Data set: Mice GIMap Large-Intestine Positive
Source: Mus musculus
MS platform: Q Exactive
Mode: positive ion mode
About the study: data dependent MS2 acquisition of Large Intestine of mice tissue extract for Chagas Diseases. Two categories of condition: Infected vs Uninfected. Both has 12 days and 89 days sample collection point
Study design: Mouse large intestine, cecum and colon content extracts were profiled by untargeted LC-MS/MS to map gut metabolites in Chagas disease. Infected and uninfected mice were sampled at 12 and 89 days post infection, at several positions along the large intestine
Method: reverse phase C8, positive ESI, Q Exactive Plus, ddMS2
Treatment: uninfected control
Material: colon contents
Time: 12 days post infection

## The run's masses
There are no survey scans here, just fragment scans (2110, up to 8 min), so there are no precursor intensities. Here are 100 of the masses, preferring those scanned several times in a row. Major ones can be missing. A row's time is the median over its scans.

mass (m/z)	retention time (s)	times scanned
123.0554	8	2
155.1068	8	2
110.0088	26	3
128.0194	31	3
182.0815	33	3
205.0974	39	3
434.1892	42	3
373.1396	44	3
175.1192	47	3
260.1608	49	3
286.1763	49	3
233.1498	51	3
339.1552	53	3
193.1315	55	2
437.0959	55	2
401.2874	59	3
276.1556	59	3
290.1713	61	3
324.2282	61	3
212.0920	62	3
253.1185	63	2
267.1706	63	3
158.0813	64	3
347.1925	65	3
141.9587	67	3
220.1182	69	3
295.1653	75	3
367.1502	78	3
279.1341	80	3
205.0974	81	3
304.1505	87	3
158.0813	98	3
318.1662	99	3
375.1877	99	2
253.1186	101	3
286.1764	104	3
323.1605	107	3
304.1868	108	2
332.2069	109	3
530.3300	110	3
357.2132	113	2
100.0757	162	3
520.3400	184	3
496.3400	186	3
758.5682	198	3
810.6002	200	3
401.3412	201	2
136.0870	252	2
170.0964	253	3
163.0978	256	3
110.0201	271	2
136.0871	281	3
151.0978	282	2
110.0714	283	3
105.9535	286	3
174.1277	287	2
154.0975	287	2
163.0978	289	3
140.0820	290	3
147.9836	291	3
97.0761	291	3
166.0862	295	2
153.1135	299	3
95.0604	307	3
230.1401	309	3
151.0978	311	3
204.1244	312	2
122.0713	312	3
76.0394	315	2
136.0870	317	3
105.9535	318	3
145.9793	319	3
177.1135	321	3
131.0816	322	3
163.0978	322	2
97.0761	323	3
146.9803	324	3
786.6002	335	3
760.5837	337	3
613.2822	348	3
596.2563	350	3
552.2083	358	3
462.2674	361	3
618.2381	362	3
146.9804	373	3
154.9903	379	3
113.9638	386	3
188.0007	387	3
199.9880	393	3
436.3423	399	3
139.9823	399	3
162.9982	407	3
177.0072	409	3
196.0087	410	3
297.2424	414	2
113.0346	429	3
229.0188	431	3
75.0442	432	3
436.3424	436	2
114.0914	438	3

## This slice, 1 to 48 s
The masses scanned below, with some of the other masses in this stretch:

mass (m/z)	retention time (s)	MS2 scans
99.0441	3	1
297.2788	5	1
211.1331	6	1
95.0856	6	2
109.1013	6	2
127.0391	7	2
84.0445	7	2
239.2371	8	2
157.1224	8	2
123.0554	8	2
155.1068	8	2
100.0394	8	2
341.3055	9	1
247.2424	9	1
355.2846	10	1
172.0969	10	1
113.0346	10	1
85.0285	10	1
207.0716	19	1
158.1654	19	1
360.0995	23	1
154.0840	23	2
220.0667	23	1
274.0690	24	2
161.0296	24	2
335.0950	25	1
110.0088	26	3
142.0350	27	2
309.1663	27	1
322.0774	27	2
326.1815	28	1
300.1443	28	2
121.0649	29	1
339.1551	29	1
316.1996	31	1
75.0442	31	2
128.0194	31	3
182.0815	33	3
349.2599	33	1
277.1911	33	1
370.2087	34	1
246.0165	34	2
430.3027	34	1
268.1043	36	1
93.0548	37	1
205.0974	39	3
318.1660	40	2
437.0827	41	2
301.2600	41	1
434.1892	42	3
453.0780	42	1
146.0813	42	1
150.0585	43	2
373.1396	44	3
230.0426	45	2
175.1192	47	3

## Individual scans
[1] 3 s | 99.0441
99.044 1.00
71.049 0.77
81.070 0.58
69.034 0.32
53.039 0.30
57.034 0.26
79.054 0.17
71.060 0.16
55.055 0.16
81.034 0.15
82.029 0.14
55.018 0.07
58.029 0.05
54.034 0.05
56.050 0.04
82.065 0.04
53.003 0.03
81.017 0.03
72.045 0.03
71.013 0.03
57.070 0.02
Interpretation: Composition C5H7O2+; not identified further. May be an in-source fragment. (p = 0.91).
Annotated peaks: 53.003 = C3HO+ (loss of C2H6O) | 53.039 = C4H5+ (loss of CH2O2) | 55.018 = C3H3O+ (loss of C2H4O) | 55.055 = C4H7+ (loss of CO2) | 57.034 = C3H5O+ (loss of C2H2O) | 69.034 = C4H5O+ (loss of CH2O) | 71.049 = C4H7O+ (loss of CO) | 81.034 = C5H5O+ (loss of H2O) | 99.044 = precursor

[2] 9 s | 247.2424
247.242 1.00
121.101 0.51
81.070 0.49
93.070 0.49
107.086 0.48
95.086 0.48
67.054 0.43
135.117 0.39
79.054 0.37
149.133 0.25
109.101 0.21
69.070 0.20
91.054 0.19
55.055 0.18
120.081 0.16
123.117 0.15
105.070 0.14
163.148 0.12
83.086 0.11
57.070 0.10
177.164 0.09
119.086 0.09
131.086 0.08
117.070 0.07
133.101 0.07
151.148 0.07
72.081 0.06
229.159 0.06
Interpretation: Level 4: C18H31+.
Annotated peaks: 55.055 = C4H7+ | 57.070 = C4H9+ | 67.054 = C5H7+ | 69.070 = C5H9+ | 79.054 = C6H7+ | 81.070 = C6H9+ | 83.086 = C6H11+ | 91.054 = C7H7+ | 93.070 = C7H9+ | 95.086 = C7H11+ | 105.070 = C8H9+ | 107.086 = C8H11+ | 109.101 = C8H13+ | 119.086 = C9H11+ | 121.101 = C9H13+ | 123.117 = C9H15+ | 133.101 = C10H13+ | 135.117 = C10H15+ | 149.133 = C11H17+ (loss of C7H14) | 151.148 = C11H19+ (loss of C7H12) | 163.148 = C12H19+ (loss of C6H12) | 177.164 = C13H21+ (loss of C5H10) | 247.242 = precursor

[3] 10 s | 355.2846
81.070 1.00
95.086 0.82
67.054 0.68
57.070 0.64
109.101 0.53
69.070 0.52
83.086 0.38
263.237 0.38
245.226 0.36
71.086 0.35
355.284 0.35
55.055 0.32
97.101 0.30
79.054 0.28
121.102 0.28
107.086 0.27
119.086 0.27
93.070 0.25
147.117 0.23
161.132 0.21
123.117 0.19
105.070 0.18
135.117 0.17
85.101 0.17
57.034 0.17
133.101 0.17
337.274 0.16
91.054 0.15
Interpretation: C21H39O4+; most likely C21H38O4 as [M+H]+. No structure assigned. (p = 0.95).
Annotated peaks: 55.055 = C4H7+ | 57.034 = C3H5O+ | 57.070 = C4H9+ | 67.054 = C5H7+ | 69.070 = C5H9+ | 71.086 = C5H11+ | 79.054 = C6H7+ | 81.070 = C6H9+ | 83.086 = C6H11+ | 85.101 = C6H13+ | 91.054 = C7H7+ | 93.070 = C7H9+ | 95.086 = C7H11+ | 97.101 = C7H13+ | 105.070 = C8H9+ | 107.086 = C8H11+ | 109.101 = C8H13+ | 119.086 = C9H11+ | 121.102 = C9H13+ | 123.117 = C9H15+ | 133.101 = C10H13+ | 135.117 = C10H15+ | 147.117 = C11H15+ | 161.132 = C12H17+ | 245.226 = C18H29+ | 263.237 = C18H31O+ (loss of C3H8O3) | 337.274 = C21H37O3+ (loss of H2O) | 355.284 = precursor

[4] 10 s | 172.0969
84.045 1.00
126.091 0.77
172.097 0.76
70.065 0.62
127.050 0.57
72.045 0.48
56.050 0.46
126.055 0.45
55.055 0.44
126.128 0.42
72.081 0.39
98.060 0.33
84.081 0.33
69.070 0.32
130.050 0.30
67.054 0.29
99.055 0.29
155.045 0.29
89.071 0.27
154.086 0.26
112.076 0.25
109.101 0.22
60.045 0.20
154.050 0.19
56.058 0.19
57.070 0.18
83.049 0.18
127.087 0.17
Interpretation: C8H14NO3+; most likely C8H13NO3 as [M+H]+. No structure assigned. (p = 0.78).
Annotated peaks: 55.055 = C4H7+ | 56.050 = C3H6N+ | 57.070 = C4H9+ | 60.045 = C2H6NO+ | 67.054 = C5H7+ | 69.070 = C5H9+ | 70.065 = C4H8N+ | 72.045 = C3H6NO+ | 72.081 = C4H10N+ | 83.049 = C5H7O+ (loss of C3H7NO2) | 84.045 = C4H6NO+ (loss of C4H8O2) | 84.081 = C5H10N+ (loss of C3H4O3) | 98.060 = C5H8NO+ (loss of C3H6O2) | 112.076 = C6H10NO+ (loss of C2H4O2) | 126.055 = C6H8NO2+ (loss of C2H6O) | 126.091 = C7H12NO+ (loss of CH2O2) | 130.050 = C5H8NO3+ (loss of C3H6) | 154.086 = C8H12NO2+ (loss of H2O) | 172.097 = precursor

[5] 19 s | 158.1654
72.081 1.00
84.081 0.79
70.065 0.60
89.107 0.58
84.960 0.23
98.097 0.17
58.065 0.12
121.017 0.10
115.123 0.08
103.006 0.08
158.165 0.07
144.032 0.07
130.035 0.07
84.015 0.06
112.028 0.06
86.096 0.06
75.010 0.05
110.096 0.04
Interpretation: C8H20N3+; most likely C8H19N3 as [M+H]+. No structure assigned. (p = 0.93).
Ranked candidates for C8H19N3 [M+H]+: NCC=CCNCCCCN (in silico) 15% | CNCCCNCC=CCN (in silico) 3% | none of these 82%
Annotated peaks: 58.065 = C3H8N+ | 70.065 = C4H8N+ (loss of C4H12N2) | 72.081 = C4H10N+ (loss of C4H10N2) | 84.081 = C5H10N+ (loss of C3H10N2) | 86.096 = C5H12N+ (loss of C3H8N2) | 89.107 = C4H13N2+ (loss of C4H7N) | 98.097 = C6H12N+ (loss of C2H8N2) | 115.123 = C6H15N2+ (loss of C2H5N) | 158.165 = precursor

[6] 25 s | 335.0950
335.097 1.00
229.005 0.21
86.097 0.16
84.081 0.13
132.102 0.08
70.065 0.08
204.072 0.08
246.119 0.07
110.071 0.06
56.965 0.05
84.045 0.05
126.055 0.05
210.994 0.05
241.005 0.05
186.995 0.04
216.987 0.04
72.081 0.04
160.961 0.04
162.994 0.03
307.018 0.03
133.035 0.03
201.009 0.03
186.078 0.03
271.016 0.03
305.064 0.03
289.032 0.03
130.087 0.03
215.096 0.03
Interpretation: Low-mass fragments fit 132.102 C6H14NO2+, 130.087 C6H12NO2+, 126.055 C6H8NO2+, 110.071 C5H8N3+, 86.097 C5H12N+, 84.081 C5H10N+, 84.045 C4H6NO+, 72.081 C4H10N+, 70.065 C4H8N+. Often a marker: 110.071 (histidine immonium), 86.097 (leucine or isoleucine immonium), 84.081 (lysine or pipecolate immonium); isomers are possible. No confident formula. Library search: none.

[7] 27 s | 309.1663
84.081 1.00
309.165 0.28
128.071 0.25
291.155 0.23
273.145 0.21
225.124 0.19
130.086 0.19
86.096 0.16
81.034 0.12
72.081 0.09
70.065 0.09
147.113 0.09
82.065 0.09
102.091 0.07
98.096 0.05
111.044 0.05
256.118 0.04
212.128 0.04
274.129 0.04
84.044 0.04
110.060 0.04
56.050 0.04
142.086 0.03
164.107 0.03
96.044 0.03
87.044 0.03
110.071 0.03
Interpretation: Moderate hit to fructosyl-lysine, N(CCCCC(N)C(=O)O)CC(=O)C(O)C(O)C(O)CO; C12H24N2O7 as [M+H]+. The formula is firmer than the structure.
Annotated peaks: 56.050 = C3H6N+ | 70.065 = C4H8N+ | 81.034 = C5H5O+ | 82.065 = C5H8N+ | 84.081 = C5H10N+ | 96.044 = C5H6NO+ | 98.096 = C6H12N+ | 110.060 = C6H8NO+ | 111.044 = C6H7O2+ | 128.071 = C6H10NO2+ | 130.086 = C6H12NO2+ | 147.113 = C6H15N2O2+ | 164.107 = C10H14NO+ | 212.128 = C11H18NO3+ | 225.124 = C11H17N2O3+ | 273.145 = C12H21N2O5+ (loss of 2 H2O) | 291.155 = C12H23N2O6+ (loss of H2O) | 309.165 = precursor

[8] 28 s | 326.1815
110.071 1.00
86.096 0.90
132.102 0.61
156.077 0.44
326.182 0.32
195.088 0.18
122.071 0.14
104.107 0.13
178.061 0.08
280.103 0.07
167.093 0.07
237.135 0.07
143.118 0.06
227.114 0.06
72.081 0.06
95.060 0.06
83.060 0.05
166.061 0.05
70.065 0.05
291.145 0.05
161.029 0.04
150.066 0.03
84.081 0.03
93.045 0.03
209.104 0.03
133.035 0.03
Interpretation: C14H24N5O4+; most likely C14H23N5O4 as [M+H]+. No structure assigned. (p = 0.94). Class: Polypeptides.
Annotated peaks: 70.065 = C4H8N+ | 72.081 = C4H10N+ | 83.060 = C4H7N2+ | 86.096 = C5H12N+ | 95.060 = C5H7N2+ | 104.107 = C5H14NO+ | 110.071 = C5H8N3+ | 122.071 = C6H8N3+ | 132.102 = C6H14NO2+ | 143.118 = C7H15N2O+ | 156.077 = C6H10N3O2+ | 166.061 = C7H8N3O2+ | 167.093 = C7H11N4O+ | 178.061 = C8H8N3O2+ | 195.088 = C8H11N4O2+ | 227.114 = C9H15N4O3+ (loss of C5H9NO) | 237.135 = C11H17N4O2+ (loss of C3H7NO2) | 291.145 = C14H19N4O3+ (loss of H2O + NH3) | 326.182 = precursor

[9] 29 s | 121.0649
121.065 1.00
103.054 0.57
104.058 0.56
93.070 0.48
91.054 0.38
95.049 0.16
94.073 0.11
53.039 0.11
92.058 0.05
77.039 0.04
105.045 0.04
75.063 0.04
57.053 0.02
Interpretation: Composition C8H9O+; not identified further. (p = 0.98).
Annotated peaks: 53.039 = C4H5+ (loss of C4H4O) | 77.039 = C6H5+ (loss of C2H4O) | 91.054 = C7H7+ (loss of CH2O) | 93.070 = C7H9+ (loss of CO) | 95.049 = C6H7O+ (loss of C2H2) | 103.054 = C8H7+ (loss of H2O) | 121.065 = precursor

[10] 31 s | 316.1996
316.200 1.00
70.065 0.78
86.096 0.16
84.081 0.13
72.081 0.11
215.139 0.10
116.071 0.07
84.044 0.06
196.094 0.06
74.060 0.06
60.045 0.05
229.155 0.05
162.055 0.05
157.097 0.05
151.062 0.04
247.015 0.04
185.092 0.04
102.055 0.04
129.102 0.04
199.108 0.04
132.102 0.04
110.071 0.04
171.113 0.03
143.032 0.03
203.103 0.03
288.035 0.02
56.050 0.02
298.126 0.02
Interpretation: C16H27N3NaO2+; most likely C16H27N3O2 as [M+Na]+. No structure assigned. Another ion of the same compound would help confirm this. (p = 0.91).
Annotated peaks: 60.045 = C2H6NO+ | 70.065 = C4H8N+ | 72.081 = C4H10N+ | 74.060 = C3H8NO+ | 84.044 = C4H6NO+ | 84.081 = C5H10N+ | 86.096 = C5H12N+ | 102.055 = C4H8NO2+ | 110.071 = C5H8N3+ | 116.071 = C5H10NO2+ | 129.102 = C6H13N2O+ | 132.102 = C6H14NO2+ | 157.097 = C7H13N2O2+ | 162.055 = C9H8NO2+ | 171.113 = C8H15N2O2+ | 215.139 = C11H18N3Na+• | 316.200 = precursor

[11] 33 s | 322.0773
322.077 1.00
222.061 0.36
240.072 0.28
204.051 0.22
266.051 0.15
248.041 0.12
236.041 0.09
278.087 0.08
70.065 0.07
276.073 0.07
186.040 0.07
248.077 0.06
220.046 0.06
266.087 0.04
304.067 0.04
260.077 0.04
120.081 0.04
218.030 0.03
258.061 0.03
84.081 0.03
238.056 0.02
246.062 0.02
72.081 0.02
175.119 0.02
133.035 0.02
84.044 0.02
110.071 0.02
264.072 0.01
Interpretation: C11H16NO10+ fits the precursor's mass; [M+H]+ of C11H15NO10. Structure not assigned.
Annotated peaks: 70.065 = C4H8N+ | 72.081 = C4H10N+ | 84.044 = C4H6NO+ | 84.081 = C5H10N+ | 120.081 = C8H10N+ | 186.040 = C7H8NO5+ | 204.051 = C7H10NO6+ | 218.030 = C7H8NO7+ | 220.046 = C7H10NO7+ | 222.061 = C7H12NO7+ | 236.041 = C7H10NO8+ (loss of C4H6O2) | 238.056 = C7H12NO8+ (loss of C4H4O2) | 240.072 = C7H14NO8+ (loss of C4H2O2) | 246.062 = C9H12NO7+ (loss of C2H4O3) | 248.041 = C8H10NO8+ (loss of C3H6O2) | 248.077 = C9H14NO7+ (loss of C2H2O3) | 258.061 = C10H12NO7+ (loss of CH2O2 + H2O) | 260.077 = C10H14NO7+ (loss of CH2O3) | 264.072 = C9H14NO8+ (loss of C2H2O2) | 266.051 = C8H12NO9+ (loss of C3H4O) | 266.087 = C9H16NO8+ (loss of C2O2) | 278.087 = C10H16NO8+ (loss of CO2) | 304.067 = C11H14NO9+ (loss of H2O) | 322.077 = precursor

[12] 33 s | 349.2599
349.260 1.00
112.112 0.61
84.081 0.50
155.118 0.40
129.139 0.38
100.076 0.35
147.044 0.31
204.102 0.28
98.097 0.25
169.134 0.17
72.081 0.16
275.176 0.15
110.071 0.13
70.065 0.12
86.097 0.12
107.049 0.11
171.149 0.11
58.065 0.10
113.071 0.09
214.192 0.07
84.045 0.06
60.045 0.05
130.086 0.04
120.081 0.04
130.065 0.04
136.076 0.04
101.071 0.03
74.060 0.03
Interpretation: C19H33N4O2+; most likely C19H32N4O2 as [M+H]+. No structure assigned. (p = 0.76).
Ranked candidates for C19H32N4O2 [M+H]+: 8-(4-hydroxyphenyl)-1,5,9,13-tetrazacycloheptadecan-6-one, OC1=NCCCNCCCCNCCCNC(c2ccc(O)cc2)C1 (in silico) 13% | 8-(3-hydroxyphenyl)-1,5,9,13-tetrazacycloheptadecan-6-one, O=C1CC(c2cccc(O)c2)NCCCNCCCCNCCCN1 4% | none of these 83%
Annotated peaks: 58.065 = C3H8N+ | 60.045 = C2H6NO+ | 70.065 = C4H8N+ | 72.081 = C4H10N+ | 74.060 = C3H8NO+ | 84.045 = C4H6NO+ | 84.081 = C5H10N+ | 86.097 = C5H12N+ | 98.097 = C6H12N+ | 100.076 = C5H10NO+ | 101.071 = C4H9N2O+ | 107.049 = C7H7O+ | 110.071 = C5H8N3+ | 112.112 = C7H14N+ | 113.071 = C5H9N2O+ | 120.081 = C8H10N+ | 129.139 = C7H17N2+ | 130.065 = C9H8N+ | 130.086 = C6H12NO2+ | 136.076 = C8H10NO+ | 147.044 = C9H7O2+ | 155.118 = C8H15N2O+ | 169.134 = C9H17N2O+ | 171.149 = C9H19N2O+ | 204.102 = C12H14NO2+ | 214.192 = C11H24N3O+ | 275.176 = C16H23N2O2+ (loss of C3H10N2) | 349.260 = precursor

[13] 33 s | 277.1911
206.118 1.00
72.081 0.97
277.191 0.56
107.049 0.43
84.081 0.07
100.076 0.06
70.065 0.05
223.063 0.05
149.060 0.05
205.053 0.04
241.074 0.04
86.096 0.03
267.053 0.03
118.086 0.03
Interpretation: Composition C16H25N2O2+; not identified further. (p = 0.94).
Annotated peaks: 70.065 = C4H8N+ | 72.081 = C4H10N+ | 84.081 = C5H10N+ | 100.076 = C5H10NO+ | 107.049 = C7H7O+ | 149.060 = C9H9O2+ | 206.118 = C12H16NO2+ (loss of C4H9N) | 277.191 = precursor

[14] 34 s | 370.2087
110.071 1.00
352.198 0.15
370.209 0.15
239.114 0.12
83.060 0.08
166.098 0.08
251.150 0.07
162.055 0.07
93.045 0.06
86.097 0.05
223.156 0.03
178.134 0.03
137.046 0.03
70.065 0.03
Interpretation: C16H28N5O5+; most likely C16H27N5O5 as [M+H]+. No structure assigned. (p = 0.72).
Annotated peaks: 83.060 = C4H7N2+ | 86.097 = C5H12N+ | 93.045 = C5H5N2+ | 110.071 = C5H8N3+ | 162.055 = C9H8NO2+ | 166.098 = C8H12N3O+ | 239.114 = C10H15N4O3+ | 251.150 = C12H19N4O2+ | 352.198 = C16H26N5O4+ (loss of H2O) | 370.209 = precursor

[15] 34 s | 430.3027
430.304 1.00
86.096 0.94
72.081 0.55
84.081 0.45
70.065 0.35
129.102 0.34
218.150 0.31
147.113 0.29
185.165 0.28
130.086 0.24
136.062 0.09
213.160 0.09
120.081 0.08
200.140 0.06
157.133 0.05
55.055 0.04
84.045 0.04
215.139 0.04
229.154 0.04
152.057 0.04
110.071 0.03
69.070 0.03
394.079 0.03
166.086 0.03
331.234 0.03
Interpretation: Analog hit: leucylvalyllysine | CC(C)CC(N)C(=O)NC(C(=O)NC(CCCCN)C(=O)O)C(C)C | [M+H]+ | delta +71.0371 | +C3H5NO. Ion C20H40N5O5+, neutral C20H39N5O5. Treat the relationship as a lead only.
Annotated peaks: 70.065 = C4H8N+ | 72.081 = C4H10N+ | 84.045 = C4H6NO+ | 84.081 = C5H10N+ | 86.096 = C5H12N+ | 110.071 = C5H8N3+ | 129.102 = C6H13N2O+ | 130.086 = C6H12NO2+ | 147.113 = C6H15N2O2+ | 157.133 = C8H17N2O+ | 185.165 = C10H21N2O+ | 200.140 = C9H18N3O2+ | 213.160 = C11H21N2O2+ | 218.150 = C9H20N3O3+ | 331.234 = C15H31N4O4+ (loss of C5H9NO) | 430.304 = precursor

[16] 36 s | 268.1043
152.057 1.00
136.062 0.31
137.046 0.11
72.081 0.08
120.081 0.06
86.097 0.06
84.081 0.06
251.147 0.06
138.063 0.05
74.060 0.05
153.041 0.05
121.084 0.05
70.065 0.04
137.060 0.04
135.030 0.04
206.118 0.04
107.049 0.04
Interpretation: C10H14N5O4+; most likely C10H13N5O4 as [M+H]+. No structure assigned. (p = 0.94). Class: Purine nucleosides.
Ranked candidates for C10H13N5O4 [M+H]+: 2'-Deoxyguanosine, N=c1nc(O)c2ncn(C3CC(O)C(CO)O3)c2[nH]1 14% | none of these 86%
Annotated peaks: 70.065 = C4H8N+ | 72.081 = C4H10N+ | 74.060 = C3H8NO+ | 84.081 = C5H10N+ | 120.081 = C8H10N+ | 136.062 = C5H6N5+ | 137.046 = C5H5N4O+ | 152.057 = C5H6N5O+ | 153.041 = C5H5N4O2+

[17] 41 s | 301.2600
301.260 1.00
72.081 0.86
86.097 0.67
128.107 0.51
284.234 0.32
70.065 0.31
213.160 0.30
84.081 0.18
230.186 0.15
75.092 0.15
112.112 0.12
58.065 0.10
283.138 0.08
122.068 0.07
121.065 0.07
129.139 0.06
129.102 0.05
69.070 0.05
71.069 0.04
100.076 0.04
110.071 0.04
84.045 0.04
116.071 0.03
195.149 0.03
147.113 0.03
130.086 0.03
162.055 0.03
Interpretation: C15H33N4O2+; most likely C15H32N4O2 as [M+H]+. No structure assigned. (p = 0.98).
Annotated peaks: 58.065 = C3H8N+ | 69.070 = C5H9+ | 70.065 = C4H8N+ | 72.081 = C4H10N+ | 75.092 = C3H11N2+ | 84.045 = C4H6NO+ | 84.081 = C5H10N+ | 86.097 = C5H12N+ | 100.076 = C5H10NO+ | 110.071 = C5H8N3+ | 112.112 = C7H14N+ | 121.065 = C8H9O+ | 128.107 = C7H14NO+ | 129.102 = C6H13N2O+ | 129.139 = C7H17N2+ | 213.160 = C11H21N2O2+ (loss of C4H12N2) | 230.186 = C11H24N3O2+ (loss of C4H9N) | 284.234 = C15H30N3O2+ (loss of NH3) | 301.260 = precursor

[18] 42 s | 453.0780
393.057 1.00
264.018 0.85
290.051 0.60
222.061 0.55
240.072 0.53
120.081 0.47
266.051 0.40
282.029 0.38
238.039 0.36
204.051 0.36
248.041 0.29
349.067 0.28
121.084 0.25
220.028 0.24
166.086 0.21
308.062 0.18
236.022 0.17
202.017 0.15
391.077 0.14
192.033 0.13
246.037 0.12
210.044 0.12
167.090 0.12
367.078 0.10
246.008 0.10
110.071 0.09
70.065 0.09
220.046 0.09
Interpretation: Neutral losses: C2H4O2 to 393.057, C3H2O3 to 367.078. Low-mass fragments fit 120.081 C8H10N+, 110.071 C5H8N3+, 70.065 C4H8N+. Often a marker: 120.081 (phenylalanine immonium); isomers are possible. No confident formula. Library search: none.

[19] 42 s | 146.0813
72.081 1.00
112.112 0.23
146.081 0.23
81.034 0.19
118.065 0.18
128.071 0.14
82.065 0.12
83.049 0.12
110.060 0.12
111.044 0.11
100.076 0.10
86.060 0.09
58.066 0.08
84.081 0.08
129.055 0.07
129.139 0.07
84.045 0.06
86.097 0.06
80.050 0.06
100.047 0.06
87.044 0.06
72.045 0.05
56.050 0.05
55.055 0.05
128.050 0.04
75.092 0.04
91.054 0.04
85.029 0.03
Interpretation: Tentative composition C6H12NO3+. (p = 0.75).
Annotated peaks: 55.055 = C4H7+ (loss of C2H5NO3) | 56.050 = C3H6N+ (loss of C3H6O3) | 58.066 = C3H8N+ (loss of C3H4O3) | 72.045 = C3H6NO+ (loss of C3H6O2) | 72.081 = C4H10N+ (loss of C2H2O3) | 80.050 = C5H6N+ | 81.034 = C5H5O+ | 82.065 = C5H8N+ (loss of CH2O2 + H2O) | 83.049 = C5H7O+ (loss of CH5NO2) | 84.045 = C4H6NO+ (loss of C2H6O2) | 84.081 = C5H10N+ (loss of CH2O3) | 86.060 = C4H8NO+ (loss of C2H4O2) | 87.044 = C4H7O2+ (loss of C2H5NO) | 100.076 = C5H10NO+ (loss of CH2O2) | 110.060 = C6H8NO+ (loss of 2 H2O) | 111.044 = C6H7O2+ (loss of H2O + NH3) | 128.071 = C6H10NO2+ (loss of H2O) | 129.055 = C6H9O3+ (loss of NH3) | 146.081 = precursor

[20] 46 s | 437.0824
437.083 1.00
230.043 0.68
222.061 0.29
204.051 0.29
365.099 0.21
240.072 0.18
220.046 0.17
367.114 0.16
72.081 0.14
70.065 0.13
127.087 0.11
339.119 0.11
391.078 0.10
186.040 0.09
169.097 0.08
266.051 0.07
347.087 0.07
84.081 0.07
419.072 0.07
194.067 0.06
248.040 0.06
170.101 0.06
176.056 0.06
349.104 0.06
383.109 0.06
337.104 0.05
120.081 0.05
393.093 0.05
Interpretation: C18H17N2O11+ fits the precursor's mass; [M+H]+ of C18H16N2O11. Structure not assigned.
Annotated peaks: 70.065 = C4H8N+ | 72.081 = C4H10N+ | 84.081 = C5H10N+ | 120.081 = C8H10N+ | 127.087 = C6H11N2O+ | 176.056 = C6H10NO5+ | 186.040 = C7H8NO5+ | 204.051 = C7H10NO6+ | 220.046 = C7H10NO7+ | 230.043 = C9H10O7+• | 248.040 = C8H10NO8+ | 266.051 = C8H12NO9+ | 337.104 = C15H17N2O7+ (loss of C3O4) | 347.087 = C16H15N2O7+ (loss of C2H2O4) | 349.104 = C16H17N2O7+ (loss of C2O4) | 365.099 = C16H17N2O8+ (loss of C2O3) | 391.078 = C17H15N2O9+ (loss of CH2O2) | 393.093 = C17H17N2O9+ (loss of CO2) | 419.072 = C18H15N2O10+ (loss of H2O) | 437.083 = precursor

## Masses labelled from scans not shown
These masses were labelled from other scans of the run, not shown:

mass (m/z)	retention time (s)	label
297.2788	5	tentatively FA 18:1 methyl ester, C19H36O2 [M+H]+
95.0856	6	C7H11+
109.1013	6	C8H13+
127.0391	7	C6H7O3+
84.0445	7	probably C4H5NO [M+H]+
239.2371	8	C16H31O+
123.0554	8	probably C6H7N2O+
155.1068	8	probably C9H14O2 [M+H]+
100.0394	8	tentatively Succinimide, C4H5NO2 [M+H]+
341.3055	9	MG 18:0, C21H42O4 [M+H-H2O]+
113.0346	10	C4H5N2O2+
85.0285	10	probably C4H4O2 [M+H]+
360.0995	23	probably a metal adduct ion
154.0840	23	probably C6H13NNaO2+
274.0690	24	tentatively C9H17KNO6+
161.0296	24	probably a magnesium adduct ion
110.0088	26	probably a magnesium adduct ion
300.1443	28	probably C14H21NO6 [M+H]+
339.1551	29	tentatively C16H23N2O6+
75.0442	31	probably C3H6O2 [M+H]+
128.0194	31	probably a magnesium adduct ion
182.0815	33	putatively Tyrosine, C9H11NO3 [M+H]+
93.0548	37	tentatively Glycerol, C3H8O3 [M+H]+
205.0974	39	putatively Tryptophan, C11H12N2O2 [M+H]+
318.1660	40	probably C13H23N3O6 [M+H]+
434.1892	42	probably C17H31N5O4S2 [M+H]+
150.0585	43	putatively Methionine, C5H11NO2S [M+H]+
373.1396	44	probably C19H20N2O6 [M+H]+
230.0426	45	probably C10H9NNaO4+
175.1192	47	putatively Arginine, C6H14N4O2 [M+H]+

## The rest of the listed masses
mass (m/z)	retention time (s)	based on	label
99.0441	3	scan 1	C5H7O2+
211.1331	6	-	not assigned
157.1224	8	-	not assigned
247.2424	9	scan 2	C18H31+
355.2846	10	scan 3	probably C21H38O4 [M+H]+
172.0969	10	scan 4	probably C8H13NO3 [M+H]+
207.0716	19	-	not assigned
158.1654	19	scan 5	probably C8H19N3 [M+H]+
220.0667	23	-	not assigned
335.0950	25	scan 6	not assigned
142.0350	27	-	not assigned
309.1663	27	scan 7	tentatively fructosyl-lysine or an isomer, C12H24N2O7 [M+H]+
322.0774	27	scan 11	probably C11H15NO10 [M+H]+
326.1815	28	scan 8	probably C14H23N5O4 [M+H]+
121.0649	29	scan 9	C8H9O+
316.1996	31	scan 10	probably C16H27N3O2 [M+Na]+
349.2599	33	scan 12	probably C19H32N4O2 [M+H]+
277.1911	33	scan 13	C16H25N2O2+
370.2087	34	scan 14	probably C16H27N5O5 [M+H]+
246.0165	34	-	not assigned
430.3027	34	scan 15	probably C20H39N5O5 [M+H]+
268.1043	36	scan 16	probably C10H13N5O4 [M+H]+
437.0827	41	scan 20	probably C18H16N2O11 [M+H]+
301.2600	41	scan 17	probably C15H32N4O2 [M+H]+
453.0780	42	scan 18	not assigned
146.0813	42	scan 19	tentatively C6H12NO3+